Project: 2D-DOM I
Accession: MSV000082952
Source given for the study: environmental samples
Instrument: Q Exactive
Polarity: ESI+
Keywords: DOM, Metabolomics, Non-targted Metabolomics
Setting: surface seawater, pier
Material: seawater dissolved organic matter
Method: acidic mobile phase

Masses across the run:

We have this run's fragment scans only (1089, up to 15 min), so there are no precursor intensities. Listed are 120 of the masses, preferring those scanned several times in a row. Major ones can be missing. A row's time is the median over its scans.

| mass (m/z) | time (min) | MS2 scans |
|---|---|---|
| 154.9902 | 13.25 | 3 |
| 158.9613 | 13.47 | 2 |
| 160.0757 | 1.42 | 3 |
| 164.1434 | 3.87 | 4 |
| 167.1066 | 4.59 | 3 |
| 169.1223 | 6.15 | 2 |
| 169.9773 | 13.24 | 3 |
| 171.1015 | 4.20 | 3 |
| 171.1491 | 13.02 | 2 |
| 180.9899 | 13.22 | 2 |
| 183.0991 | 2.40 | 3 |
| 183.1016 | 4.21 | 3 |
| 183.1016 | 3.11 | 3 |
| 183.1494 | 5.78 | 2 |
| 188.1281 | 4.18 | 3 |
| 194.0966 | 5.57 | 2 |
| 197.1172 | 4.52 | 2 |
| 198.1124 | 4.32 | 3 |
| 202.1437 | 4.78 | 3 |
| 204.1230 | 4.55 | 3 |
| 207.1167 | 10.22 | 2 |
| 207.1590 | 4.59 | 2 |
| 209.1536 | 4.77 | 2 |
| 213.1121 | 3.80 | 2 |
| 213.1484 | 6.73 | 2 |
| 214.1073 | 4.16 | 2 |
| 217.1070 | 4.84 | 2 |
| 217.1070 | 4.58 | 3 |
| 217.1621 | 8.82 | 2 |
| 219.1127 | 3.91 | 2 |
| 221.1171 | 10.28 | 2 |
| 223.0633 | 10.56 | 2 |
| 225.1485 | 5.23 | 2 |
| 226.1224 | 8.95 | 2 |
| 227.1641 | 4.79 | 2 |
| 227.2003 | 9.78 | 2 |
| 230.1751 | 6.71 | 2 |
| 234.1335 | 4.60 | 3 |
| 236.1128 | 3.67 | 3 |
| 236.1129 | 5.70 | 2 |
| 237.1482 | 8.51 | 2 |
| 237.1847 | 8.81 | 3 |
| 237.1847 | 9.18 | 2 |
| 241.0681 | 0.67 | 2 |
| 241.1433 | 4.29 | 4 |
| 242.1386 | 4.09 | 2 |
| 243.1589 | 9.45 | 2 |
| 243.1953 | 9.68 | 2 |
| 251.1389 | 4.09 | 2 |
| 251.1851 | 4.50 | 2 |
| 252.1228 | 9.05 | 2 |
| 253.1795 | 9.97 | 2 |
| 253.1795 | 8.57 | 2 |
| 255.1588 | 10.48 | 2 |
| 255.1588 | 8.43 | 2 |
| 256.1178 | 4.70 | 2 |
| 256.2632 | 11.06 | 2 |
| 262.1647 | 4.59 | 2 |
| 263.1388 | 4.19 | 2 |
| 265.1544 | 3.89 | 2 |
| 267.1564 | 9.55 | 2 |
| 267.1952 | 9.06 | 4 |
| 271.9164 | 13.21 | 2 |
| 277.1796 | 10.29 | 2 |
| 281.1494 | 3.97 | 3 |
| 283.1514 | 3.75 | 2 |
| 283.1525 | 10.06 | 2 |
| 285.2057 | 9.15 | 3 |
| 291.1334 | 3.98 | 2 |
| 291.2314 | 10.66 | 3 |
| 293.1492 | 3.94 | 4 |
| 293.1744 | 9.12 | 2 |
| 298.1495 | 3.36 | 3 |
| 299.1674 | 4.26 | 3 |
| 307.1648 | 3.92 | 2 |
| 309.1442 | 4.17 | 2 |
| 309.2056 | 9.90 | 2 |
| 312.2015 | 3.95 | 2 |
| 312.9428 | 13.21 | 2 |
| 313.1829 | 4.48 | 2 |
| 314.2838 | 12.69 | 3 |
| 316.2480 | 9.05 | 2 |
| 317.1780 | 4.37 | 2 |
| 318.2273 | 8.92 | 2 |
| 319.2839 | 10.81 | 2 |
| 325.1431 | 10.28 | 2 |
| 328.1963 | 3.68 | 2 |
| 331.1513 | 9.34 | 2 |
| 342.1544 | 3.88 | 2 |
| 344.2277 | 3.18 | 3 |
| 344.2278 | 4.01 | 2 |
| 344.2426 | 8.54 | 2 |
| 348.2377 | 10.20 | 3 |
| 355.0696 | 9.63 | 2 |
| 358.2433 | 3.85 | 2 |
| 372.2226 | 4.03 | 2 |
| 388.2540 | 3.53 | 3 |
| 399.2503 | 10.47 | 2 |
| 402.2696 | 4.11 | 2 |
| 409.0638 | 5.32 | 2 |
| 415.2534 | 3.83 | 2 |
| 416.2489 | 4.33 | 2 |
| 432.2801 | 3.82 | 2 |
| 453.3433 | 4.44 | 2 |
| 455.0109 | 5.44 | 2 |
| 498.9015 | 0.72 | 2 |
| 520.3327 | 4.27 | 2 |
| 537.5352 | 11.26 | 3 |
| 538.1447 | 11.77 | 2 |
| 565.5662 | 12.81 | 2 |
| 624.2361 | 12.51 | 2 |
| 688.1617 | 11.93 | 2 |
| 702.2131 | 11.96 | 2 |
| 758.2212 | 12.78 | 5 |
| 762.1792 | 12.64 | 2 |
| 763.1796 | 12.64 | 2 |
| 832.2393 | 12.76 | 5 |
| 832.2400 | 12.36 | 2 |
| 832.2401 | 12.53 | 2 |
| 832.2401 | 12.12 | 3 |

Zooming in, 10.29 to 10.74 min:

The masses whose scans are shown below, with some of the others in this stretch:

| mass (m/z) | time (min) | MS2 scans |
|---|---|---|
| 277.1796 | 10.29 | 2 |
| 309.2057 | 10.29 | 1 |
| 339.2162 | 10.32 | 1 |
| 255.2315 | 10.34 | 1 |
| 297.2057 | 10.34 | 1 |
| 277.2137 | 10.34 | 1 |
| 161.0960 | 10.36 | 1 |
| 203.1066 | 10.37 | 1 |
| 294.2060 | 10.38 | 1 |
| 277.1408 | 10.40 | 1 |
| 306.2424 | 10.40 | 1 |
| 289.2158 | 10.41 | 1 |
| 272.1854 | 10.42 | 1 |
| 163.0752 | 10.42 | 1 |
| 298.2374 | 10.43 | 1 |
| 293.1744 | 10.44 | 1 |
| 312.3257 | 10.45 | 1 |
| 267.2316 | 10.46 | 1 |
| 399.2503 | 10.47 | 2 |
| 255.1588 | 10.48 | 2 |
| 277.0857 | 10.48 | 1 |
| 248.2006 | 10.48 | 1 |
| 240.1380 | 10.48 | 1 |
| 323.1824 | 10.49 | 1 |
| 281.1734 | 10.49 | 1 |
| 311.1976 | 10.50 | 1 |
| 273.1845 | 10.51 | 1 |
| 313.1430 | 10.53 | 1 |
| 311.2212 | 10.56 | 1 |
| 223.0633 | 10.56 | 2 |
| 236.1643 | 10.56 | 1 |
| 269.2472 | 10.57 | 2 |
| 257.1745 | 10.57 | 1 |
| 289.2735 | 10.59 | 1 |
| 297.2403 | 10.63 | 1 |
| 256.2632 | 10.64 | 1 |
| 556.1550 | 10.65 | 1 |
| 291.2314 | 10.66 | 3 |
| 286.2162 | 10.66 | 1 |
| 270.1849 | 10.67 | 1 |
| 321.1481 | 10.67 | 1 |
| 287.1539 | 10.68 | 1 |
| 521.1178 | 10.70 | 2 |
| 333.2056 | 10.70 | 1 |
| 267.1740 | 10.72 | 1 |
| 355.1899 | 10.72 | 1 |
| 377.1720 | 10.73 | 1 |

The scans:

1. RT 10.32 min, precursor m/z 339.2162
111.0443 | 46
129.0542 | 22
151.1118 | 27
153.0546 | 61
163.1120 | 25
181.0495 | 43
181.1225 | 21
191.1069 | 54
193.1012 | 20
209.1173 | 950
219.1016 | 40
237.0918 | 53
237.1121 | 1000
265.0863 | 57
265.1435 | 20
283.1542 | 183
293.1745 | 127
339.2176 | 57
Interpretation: Ion C19H31O5+, likely [M+H]+ of C19H30O5; structure open. (p = 0.96). Likely class: Carboxylic acids and derivatives.
Peaks:
  339.2176 = precursor
  293.1745 = C17H25O4+ (loss of C2H6O)
  283.1542 = C15H23O5+ (loss of C4H8)
  237.1121 = C13H17O4+
  209.1173 = C12H17O3+
  191.1069 = C12H15O2+
  181.0495 = C9H9O4+
  153.0546 = C8H9O3+
  111.0443 = C6H7O2+

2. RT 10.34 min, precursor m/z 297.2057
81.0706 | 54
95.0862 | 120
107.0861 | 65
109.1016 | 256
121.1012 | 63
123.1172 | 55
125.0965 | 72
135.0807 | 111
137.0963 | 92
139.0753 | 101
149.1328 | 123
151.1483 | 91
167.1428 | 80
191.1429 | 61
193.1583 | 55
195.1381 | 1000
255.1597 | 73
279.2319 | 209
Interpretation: Ion formula probably C17H29O4+. (p = 0.82).
Peaks:
  255.1597 = C14H23O4+ (loss of C3H6)
  195.1381 = C12H19O2+
  193.1583 = C13H21O+
  191.1429 = C13H19O+
  167.1428 = C11H19O+
  151.1483 = C11H19+
  149.1328 = C11H17+
  139.0753 = C8H11O2+
  137.0963 = C9H13O+
  135.0807 = C9H11O+
  125.0965 = C8H13O+
  123.1172 = C9H15+
  121.1012 = C9H13+
  109.1016 = C8H13+
  107.0861 = C8H11+
  95.0862 = C7H11+
  81.0706 = C6H9+

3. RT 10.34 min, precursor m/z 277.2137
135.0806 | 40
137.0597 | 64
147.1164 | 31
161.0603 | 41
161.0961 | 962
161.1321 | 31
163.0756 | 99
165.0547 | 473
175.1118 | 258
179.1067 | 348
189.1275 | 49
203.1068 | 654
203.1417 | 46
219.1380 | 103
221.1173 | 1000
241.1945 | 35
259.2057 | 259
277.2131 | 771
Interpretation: The ion is C16H30NaO2+. This ion alone may not settle the call. Much of the strong signal is not assigned to this ion.

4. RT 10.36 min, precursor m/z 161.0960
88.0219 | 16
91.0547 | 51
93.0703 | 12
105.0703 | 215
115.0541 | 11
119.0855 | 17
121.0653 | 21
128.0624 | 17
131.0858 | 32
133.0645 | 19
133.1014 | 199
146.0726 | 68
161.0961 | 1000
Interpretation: The ion is C11H13O+. (p = 1.00).
Peaks:
  161.0961 = precursor
  146.0726 = C10H10O+•
  133.1014 = C10H13+ (loss of CO)
  133.0645 = C9H9O+ (loss of C2H4)
  131.0858 = C10H11+ (loss of CH2O)
  121.0653 = C8H9O+ (loss of C3H4)
  119.0855 = C9H11+ (loss of C2H2O)
  115.0541 = C9H7+ (loss of C2H6O)
  105.0703 = C8H9+ (loss of C3H4O)
  93.0703 = C7H9+ (loss of C4H4O)
  91.0547 = C7H7+ (loss of C4H6O)

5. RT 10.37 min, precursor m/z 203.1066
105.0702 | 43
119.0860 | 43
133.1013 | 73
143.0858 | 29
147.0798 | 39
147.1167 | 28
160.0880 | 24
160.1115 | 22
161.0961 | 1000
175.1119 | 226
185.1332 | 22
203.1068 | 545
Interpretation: The ion is C13H15O2+. (p = 1.00).
Peaks:
  203.1068 = precursor
  175.1119 = C12H15O+ (loss of CO)
  161.0961 = C11H13O+ (loss of C2H2O)
  133.1013 = C10H13+ (loss of C3H2O2)
  119.0860 = C9H11+ (loss of C4H4O2)
  105.0702 = C8H9+ (loss of C5H6O2)

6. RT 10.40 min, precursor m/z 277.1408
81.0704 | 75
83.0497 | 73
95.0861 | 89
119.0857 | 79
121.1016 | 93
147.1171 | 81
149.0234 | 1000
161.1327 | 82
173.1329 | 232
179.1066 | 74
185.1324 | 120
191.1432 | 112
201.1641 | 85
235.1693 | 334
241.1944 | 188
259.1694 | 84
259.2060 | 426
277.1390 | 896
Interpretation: By mass alone: 161.1327 C12H17+, 147.1171 C11H15+, 121.1016 C9H13+, 119.0857 C9H11+, 95.0861 C7H11+, 83.0497 C5H7O+, 81.0704 C6H9+.

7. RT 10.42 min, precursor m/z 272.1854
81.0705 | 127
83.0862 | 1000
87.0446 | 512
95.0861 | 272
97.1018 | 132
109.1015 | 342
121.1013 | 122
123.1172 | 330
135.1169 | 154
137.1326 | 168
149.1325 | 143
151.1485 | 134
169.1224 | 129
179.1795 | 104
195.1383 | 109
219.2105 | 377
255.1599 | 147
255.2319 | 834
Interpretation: Ion C14H26NO4+, likely [M+NH4]+ of C14H22O4; structure open. (p = 0.83).
Peaks:
  255.1599 = C14H23O4+ (loss of NH3)
  195.1383 = C12H19O2+ (loss of C2H7NO2)
  179.1795 = C13H23+ (loss of CH3NO4)
  169.1224 = C10H17O2+
  151.1485 = C11H19+
  149.1325 = C11H17+
  137.1326 = C10H17+
  135.1169 = C10H15+
  123.1172 = C9H15+
  121.1013 = C9H13+
  109.1015 = C8H13+
  97.1018 = C7H13+
  95.0861 = C7H11+
  87.0446 = C4H7O2+
  83.0862 = C6H11+
  81.0705 = C6H9+
Chance of each structure for C14H22O4 [M+NH4]+:
  6-(2-methylprop-2-enoyloxy)hexyl 2-methylprop-2-enoate, C=C(C)C(=O)OCCCCCCOC(=O)C(=C)C: 25%
  6-but-2-enoyloxyhexyl but-2-enoate, CC=CC(=O)OCCCCCCOC(=O)C=CC: 4%
  none of these: 71%

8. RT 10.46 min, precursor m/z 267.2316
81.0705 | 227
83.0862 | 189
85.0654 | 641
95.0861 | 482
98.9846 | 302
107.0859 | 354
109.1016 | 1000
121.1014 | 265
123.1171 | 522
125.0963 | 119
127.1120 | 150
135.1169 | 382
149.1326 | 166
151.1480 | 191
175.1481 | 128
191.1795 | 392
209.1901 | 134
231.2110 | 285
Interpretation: The ion is C17H31O2+. (p = 1.00).
Peaks:
  231.2110 = C17H27+ (loss of 2 H2O)
  209.1901 = C14H25O+ (loss of C3H6O)
  191.1795 = C14H23+ (loss of C3H8O2)
  151.1480 = C11H19+
  149.1326 = C11H17+
  135.1169 = C10H15+
  127.1120 = C8H15O+
  125.0963 = C8H13O+
  123.1171 = C9H15+
  121.1014 = C9H13+
  109.1016 = C8H13+
  107.0859 = C8H11+
  95.0861 = C7H11+
  85.0654 = C5H9O+
  83.0862 = C6H11+
  81.0705 = C6H9+

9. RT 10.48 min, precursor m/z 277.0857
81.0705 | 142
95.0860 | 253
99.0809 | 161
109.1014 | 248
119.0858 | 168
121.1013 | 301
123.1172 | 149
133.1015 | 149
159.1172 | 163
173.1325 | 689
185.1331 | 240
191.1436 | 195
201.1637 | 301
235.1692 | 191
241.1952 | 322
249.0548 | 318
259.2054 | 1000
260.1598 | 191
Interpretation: Neutral losses: C2H4 to 249.0548. By mass alone: 133.1015 C10H13+, 123.1172 C9H15+, 121.1013 C9H13+, 119.0858 C9H11+, 109.1014 C8H13+, 99.0809 C6H11O+, 95.0860 C7H11+, 81.0705 C6H9+.

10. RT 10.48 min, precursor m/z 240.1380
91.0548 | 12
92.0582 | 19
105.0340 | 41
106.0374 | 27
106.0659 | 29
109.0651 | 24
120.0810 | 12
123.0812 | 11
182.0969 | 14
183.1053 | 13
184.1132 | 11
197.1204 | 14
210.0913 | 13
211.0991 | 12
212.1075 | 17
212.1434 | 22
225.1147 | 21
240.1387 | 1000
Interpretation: The ion is C16H18NO+. (p = 0.97).
Peaks:
  240.1387 = precursor
  225.1147 = C15H15NO+•
  212.1434 = C15H18N+ (loss of CO)
  212.1075 = C14H14NO+ (loss of C2H4)
  211.0991 = C14H13NO+•
  210.0913 = C14H12NO+ (loss of C2H6)
  197.1204 = C14H15N+•
  184.1132 = C13H14N+ (loss of C3H4O)
  183.1053 = C13H13N+•
  182.0969 = C13H12N+ (loss of C3H6O)
  123.0812 = C8H11O+
  120.0810 = C8H10N+
  109.0651 = C7H9O+
  106.0659 = C7H8N+
  105.0340 = C7H5O+
  91.0548 = C7H7+

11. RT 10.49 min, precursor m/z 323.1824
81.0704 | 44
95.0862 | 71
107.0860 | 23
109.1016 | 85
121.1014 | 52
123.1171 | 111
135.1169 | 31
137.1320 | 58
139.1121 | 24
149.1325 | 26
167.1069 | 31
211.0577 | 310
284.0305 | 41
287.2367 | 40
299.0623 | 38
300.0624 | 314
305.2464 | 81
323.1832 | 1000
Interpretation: Ion C16H28NaO5+, likely [M+Na]+ of C16H28O5; structure open. This ion alone may not settle the call. (p = 0.88).
Peaks:
  323.1832 = precursor
  211.0577 = C8H12NaO5+
  167.1069 = C10H15O2+
  149.1325 = C11H17+
  139.1121 = C9H15O+
  137.1320 = C10H17+
  135.1169 = C10H15+
  123.1171 = C9H15+
  121.1014 = C9H13+
  109.1016 = C8H13+
  107.0860 = C8H11+
  95.0862 = C7H11+
  81.0704 = C6H9+

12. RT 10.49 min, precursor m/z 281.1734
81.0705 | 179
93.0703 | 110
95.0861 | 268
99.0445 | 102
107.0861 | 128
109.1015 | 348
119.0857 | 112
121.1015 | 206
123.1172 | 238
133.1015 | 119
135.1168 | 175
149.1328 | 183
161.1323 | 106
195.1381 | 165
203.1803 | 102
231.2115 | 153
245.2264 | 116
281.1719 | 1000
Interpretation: Ion C14H26NaO4+, likely [M+Na]+ of C14H26O4; structure open. (p = 0.76).
Peaks:
  281.1719 = precursor
  195.1381 = C12H19O2+
  161.1323 = C12H17+
  149.1328 = C11H17+
  135.1168 = C10H15+
  133.1015 = C10H13+
  123.1172 = C9H15+
  121.1015 = C9H13+
  119.0857 = C9H11+
  109.1015 = C8H13+
  107.0861 = C8H11+
  99.0445 = C5H7O2+
  95.0861 = C7H11+
  93.0703 = C7H9+
  81.0705 = C6H9+

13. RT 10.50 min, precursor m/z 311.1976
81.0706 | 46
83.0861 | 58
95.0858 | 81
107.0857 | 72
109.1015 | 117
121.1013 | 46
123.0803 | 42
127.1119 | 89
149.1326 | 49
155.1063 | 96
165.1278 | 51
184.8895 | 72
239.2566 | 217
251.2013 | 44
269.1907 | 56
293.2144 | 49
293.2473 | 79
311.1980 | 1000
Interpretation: The ion is C19H28NaO2+. This ion alone may not settle the call. (p = 0.97).
Peaks:
  311.1980 = precursor
  269.1907 = C19H25O+
  251.2013 = C16H27O2+ (loss of C3HNa)
  165.1278 = C11H17O+
  155.1063 = C9H15O2+
  149.1326 = C11H17+
  127.1119 = C8H15O+
  123.0803 = C8H11O+
  121.1013 = C9H13+
  109.1015 = C8H13+
  107.0857 = C8H11+
  95.0858 = C7H11+
  83.0861 = C6H11+
  81.0706 = C6H9+

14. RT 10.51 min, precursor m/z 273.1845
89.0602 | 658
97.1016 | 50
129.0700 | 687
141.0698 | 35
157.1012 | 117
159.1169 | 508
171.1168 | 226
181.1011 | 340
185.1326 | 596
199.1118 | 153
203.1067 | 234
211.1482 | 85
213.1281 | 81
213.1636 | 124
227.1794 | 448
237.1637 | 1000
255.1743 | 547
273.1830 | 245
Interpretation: The ion is C18H25O2+. (p = 1.00).
Peaks:
  273.1830 = precursor
  255.1743 = C18H23O+ (loss of H2O)
  237.1637 = C18H21+ (loss of 2 H2O)
  227.1794 = C17H23+ (loss of CH2O2)
  213.1636 = C16H21+ (loss of C2H4O2)
  213.1281 = C15H17O+ (loss of C3H8O)
  211.1482 = C16H19+ (loss of C2H6O2)
  203.1067 = C13H15O2+ (loss of C5H10)
  199.1118 = C14H15O+ (loss of C4H10O)
  185.1326 = C14H17+ (loss of C4H8O2)
  171.1168 = C13H15+
  159.1169 = C12H15+
  157.1012 = C12H13+
  129.0700 = C10H9+
  97.1016 = C7H13+

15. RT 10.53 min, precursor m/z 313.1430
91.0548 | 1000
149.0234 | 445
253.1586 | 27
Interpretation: The ion is C19H21O4+. (p = 1.00). Likely class: Benzene and substituted derivatives.
Peaks:
  149.0234 = C8H5O3+
  91.0548 = C7H7+

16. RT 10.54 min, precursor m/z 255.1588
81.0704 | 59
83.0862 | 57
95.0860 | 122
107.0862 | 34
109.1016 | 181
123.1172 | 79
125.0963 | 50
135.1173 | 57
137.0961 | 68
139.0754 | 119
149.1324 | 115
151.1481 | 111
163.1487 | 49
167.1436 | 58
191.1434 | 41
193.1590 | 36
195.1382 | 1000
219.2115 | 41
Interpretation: Elutes with scan 7, and together they fit one molecule, C14H22O4, as [M+NH4]+ there and [M+H]+ here. The ion is then C14H23O4+.
Peaks:
  195.1382 = C12H19O2+ (loss of C2H4O2)
  191.1434 = C13H19O+ (loss of CH2O2 + H2O)
  167.1436 = C11H19O+ (loss of C3H4O3)
  163.1487 = C12H19+ (loss of C2H4O4)
  151.1481 = C11H19+
  149.1324 = C11H17+
  139.0754 = C8H11O2+
  137.0961 = C9H13O+
  135.1173 = C10H15+
  125.0963 = C8H13O+
  123.1172 = C9H15+
  109.1016 = C8H13+
  95.0860 = C7H11+
  83.0862 = C6H11+
  81.0704 = C6H9+

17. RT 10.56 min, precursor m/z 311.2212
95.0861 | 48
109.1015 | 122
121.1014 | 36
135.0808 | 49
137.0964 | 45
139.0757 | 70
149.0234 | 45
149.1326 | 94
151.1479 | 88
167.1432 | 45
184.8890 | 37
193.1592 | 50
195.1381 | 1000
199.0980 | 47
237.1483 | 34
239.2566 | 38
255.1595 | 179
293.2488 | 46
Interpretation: Ion C18H31O4+, likely [M+H]+ of C18H30O4; structure open. (p = 0.91).
Peaks:
  255.1595 = C14H23O4+ (loss of C4H8)
  195.1381 = C12H19O2+
  193.1592 = C13H21O+
  167.1432 = C11H19O+
  151.1479 = C11H19+
  149.1326 = C11H17+
  139.0757 = C8H11O2+
  137.0964 = C9H13O+
  135.0808 = C9H11O+
  109.1015 = C8H13+
  95.0861 = C7H11+

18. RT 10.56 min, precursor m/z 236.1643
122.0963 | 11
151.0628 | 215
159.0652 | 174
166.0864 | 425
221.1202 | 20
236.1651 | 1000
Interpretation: [M+H]+ of C14H21NO2; best candidate, uncertain: Padimate A, CCCCCOC(=O)c1ccc(N(C)C)cc1. (p = 0.63). Likely class: Benzene and substituted derivatives.
Peaks:
  236.1651 = precursor
  166.0864 = C9H12NO2+ (loss of C5H10)
  151.0628 = C8H9NO2+•
Chance of each structure for C14H21NO2 [M+H]+:
  Padimate A, CCCCCOC(=O)c1ccc(N(C)C)cc1: 78%
  3-methylbutyl 3-(dimethylamino)benzoate, CC(C)CCOC(=O)c1cccc(N(C)C)c1: 4%
  none of these: 18%

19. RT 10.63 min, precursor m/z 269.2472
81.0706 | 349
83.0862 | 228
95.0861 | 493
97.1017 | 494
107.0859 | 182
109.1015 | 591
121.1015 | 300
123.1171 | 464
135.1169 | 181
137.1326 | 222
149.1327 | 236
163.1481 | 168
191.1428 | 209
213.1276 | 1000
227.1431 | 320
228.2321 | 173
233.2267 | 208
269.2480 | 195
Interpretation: The ion is C17H33O2+. (p = 1.00).
Peaks:
  269.2480 = precursor
  233.2267 = C17H29+ (loss of 2 H2O)
  137.1326 = C10H17+
  135.1169 = C10H15+
  123.1171 = C9H15+
  121.1015 = C9H13+
  109.1015 = C8H13+
  107.0859 = C8H11+
  97.1017 = C7H13+
  95.0861 = C7H11+
  83.0862 = C6H11+
  81.0706 = C6H9+

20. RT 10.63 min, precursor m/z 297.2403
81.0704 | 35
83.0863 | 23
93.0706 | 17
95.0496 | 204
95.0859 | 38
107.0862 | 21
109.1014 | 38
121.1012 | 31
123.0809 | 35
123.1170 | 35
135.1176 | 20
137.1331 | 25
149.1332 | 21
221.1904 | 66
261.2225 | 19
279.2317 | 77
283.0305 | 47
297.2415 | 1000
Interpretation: Ion formula probably C16H34NaO3+. This ion alone may not settle the call.

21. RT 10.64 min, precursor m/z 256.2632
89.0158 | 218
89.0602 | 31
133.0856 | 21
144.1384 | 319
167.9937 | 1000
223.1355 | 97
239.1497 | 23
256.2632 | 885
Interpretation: The ion is C16H34NO+. This scan alone may not settle the call.

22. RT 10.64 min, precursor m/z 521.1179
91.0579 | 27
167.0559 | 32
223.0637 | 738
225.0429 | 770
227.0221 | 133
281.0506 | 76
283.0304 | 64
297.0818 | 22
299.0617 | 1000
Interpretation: Likely siloxane background ion. (p = 0.95)

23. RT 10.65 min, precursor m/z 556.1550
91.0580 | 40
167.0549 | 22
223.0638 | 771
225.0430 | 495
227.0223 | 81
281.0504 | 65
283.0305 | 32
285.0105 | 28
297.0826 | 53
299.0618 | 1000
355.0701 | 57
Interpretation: Likely siloxane background ion. (p = 0.95)

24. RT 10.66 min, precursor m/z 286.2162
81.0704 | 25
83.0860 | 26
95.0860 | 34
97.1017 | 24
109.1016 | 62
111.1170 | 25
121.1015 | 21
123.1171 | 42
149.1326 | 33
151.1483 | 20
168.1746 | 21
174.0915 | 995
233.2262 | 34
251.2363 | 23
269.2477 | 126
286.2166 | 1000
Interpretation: The ion is C19H28NO+. (p = 1.00).
Peaks:
  286.2166 = precursor
  174.0915 = C11H12NO+
  123.1171 = C9H15+
  109.1016 = C8H13+

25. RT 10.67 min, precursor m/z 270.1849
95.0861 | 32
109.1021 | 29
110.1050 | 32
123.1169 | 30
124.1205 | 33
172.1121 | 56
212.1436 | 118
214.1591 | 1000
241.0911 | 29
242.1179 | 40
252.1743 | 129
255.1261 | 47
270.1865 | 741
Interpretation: Ion C18H24NO+, likely [M+H]+ of C18H23NO; structure open. (p = 0.85). Likely class: Indoles and derivatives.
Peaks:
  270.1865 = precursor
  252.1743 = C18H22N+ (loss of H2O)
  214.1591 = C15H20N+ (loss of C3H4O)
  212.1436 = C15H18N+ (loss of C3H6O)
  172.1121 = C12H14N+ (loss of C6H10O)

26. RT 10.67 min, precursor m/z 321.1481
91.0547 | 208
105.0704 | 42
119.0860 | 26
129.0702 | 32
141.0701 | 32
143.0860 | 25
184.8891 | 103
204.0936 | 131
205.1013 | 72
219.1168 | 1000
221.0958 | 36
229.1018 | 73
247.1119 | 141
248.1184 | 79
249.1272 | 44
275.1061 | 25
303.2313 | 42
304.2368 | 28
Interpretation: Ion formula probably C21H21O3+. (p = 0.64).
Peaks:
  249.1272 = C18H17O+ (loss of C3H4O2)
  247.1119 = C18H15O+ (loss of C3H6O2)
  229.1018 = C18H13+ (loss of C3H8O3)
  219.1168 = C17H15+
  205.1013 = C16H13+
  204.0936 = C16H12+•
  105.0704 = C8H9+
  91.0547 = C7H7+

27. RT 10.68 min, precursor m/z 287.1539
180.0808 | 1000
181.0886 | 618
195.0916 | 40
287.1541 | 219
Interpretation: Ion C20H19N2+, likely [M+H]+ of C20H18N2; structure open. (p = 0.72).
Peaks:
  287.1541 = precursor
  195.0916 = C13H11N2+ (loss of C7H8)
  181.0886 = C13H11N+•
  180.0808 = C13H10N+

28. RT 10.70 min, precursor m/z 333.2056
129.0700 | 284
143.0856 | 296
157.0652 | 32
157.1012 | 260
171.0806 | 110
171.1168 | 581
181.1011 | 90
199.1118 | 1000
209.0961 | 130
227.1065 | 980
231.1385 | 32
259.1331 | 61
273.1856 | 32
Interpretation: Ion C20H29O4+, likely [M+H]+ of C20H28O4; structure open. (p = 0.94).
Peaks:
  259.1331 = C16H19O3+ (loss of C4H10O)
  199.1118 = C14H15O+
  181.1011 = C14H13+
  171.1168 = C13H15+
  171.0806 = C12H11O+
  157.1012 = C12H13+
  143.0856 = C11H11+
  129.0700 = C10H9+

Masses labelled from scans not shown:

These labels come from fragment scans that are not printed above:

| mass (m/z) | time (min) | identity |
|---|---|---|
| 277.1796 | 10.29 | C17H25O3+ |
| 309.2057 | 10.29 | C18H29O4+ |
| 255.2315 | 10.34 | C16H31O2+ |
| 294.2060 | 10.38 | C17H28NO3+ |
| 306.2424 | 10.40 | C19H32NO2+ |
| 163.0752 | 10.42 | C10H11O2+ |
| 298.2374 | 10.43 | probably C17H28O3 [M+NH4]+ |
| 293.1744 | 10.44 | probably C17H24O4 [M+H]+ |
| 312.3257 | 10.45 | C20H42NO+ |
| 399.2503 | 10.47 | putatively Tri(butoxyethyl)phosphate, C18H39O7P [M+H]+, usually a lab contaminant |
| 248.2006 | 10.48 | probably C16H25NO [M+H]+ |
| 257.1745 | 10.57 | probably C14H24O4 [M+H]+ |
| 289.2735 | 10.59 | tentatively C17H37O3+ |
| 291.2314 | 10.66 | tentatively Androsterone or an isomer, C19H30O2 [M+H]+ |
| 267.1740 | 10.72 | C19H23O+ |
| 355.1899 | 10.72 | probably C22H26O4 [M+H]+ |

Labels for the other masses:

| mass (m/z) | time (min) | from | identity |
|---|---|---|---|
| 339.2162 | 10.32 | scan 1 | probably C19H30O5 [M+H]+ |
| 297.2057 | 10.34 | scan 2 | tentatively C17H29O4+ |
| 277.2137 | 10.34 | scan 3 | probably C16H30NaO2+ (the spectrum may be mixed) |
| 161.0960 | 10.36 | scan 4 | C11H13O+ |
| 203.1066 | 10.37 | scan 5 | C13H15O2+ |
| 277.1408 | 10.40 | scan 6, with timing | probably [M+Na]+ of the molecule that gives 255.1588 (C14H22O4) |
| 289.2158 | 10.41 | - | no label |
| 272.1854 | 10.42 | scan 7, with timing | probably [M+NH4]+ of the molecule that gives 255.1588 (C14H22O4) |
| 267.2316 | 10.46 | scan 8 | C17H31O2+ |
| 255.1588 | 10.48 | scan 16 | probably C14H22O4 [M+H]+ |
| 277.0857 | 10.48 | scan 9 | no label |
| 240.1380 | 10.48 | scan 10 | C16H18NO+ |
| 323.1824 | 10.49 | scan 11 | probably C16H28O5 [M+Na]+ |
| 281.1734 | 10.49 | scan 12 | probably C14H26O4 [M+Na]+ |
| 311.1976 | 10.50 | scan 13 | probably C19H28NaO2+ |
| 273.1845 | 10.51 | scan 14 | C18H25O2+ |
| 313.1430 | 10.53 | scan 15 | C19H21O4+ |
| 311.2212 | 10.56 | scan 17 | probably C18H30O4 [M+H]+ |
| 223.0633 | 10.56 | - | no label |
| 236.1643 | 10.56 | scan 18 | tentatively Padimate A, C14H21NO2 [M+H]+ |
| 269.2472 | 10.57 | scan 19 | C17H33O2+ |
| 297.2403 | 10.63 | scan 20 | tentatively C16H34NaO3+ |
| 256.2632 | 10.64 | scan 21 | probably C16H34NO+ |
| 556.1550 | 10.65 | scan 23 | probably a siloxane background ion |
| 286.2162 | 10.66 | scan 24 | C19H28NO+ |
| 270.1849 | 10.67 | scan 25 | probably C18H23NO [M+H]+ |
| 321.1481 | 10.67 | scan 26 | tentatively C21H21O3+ |
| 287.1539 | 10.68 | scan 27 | probably C20H18N2 [M+H]+ |
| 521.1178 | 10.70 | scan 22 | probably a siloxane background ion |
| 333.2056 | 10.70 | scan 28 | probably C20H28O4 [M+H]+ |
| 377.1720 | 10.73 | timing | probably [M+Na]+ of the molecule that gives 355.1899 (C22H26O4) |

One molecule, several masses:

- At 10.48 min, 3 masses probably come from one molecule, C14H22O4: 255.1588 [M+H]+, 277.1408 [M+Na]+ and 272.1854 [M+NH4]+.
- At 10.72 min, 2 masses probably come from one molecule, C22H26O4: 355.1899 [M+H]+ and 377.1720 [M+Na]+.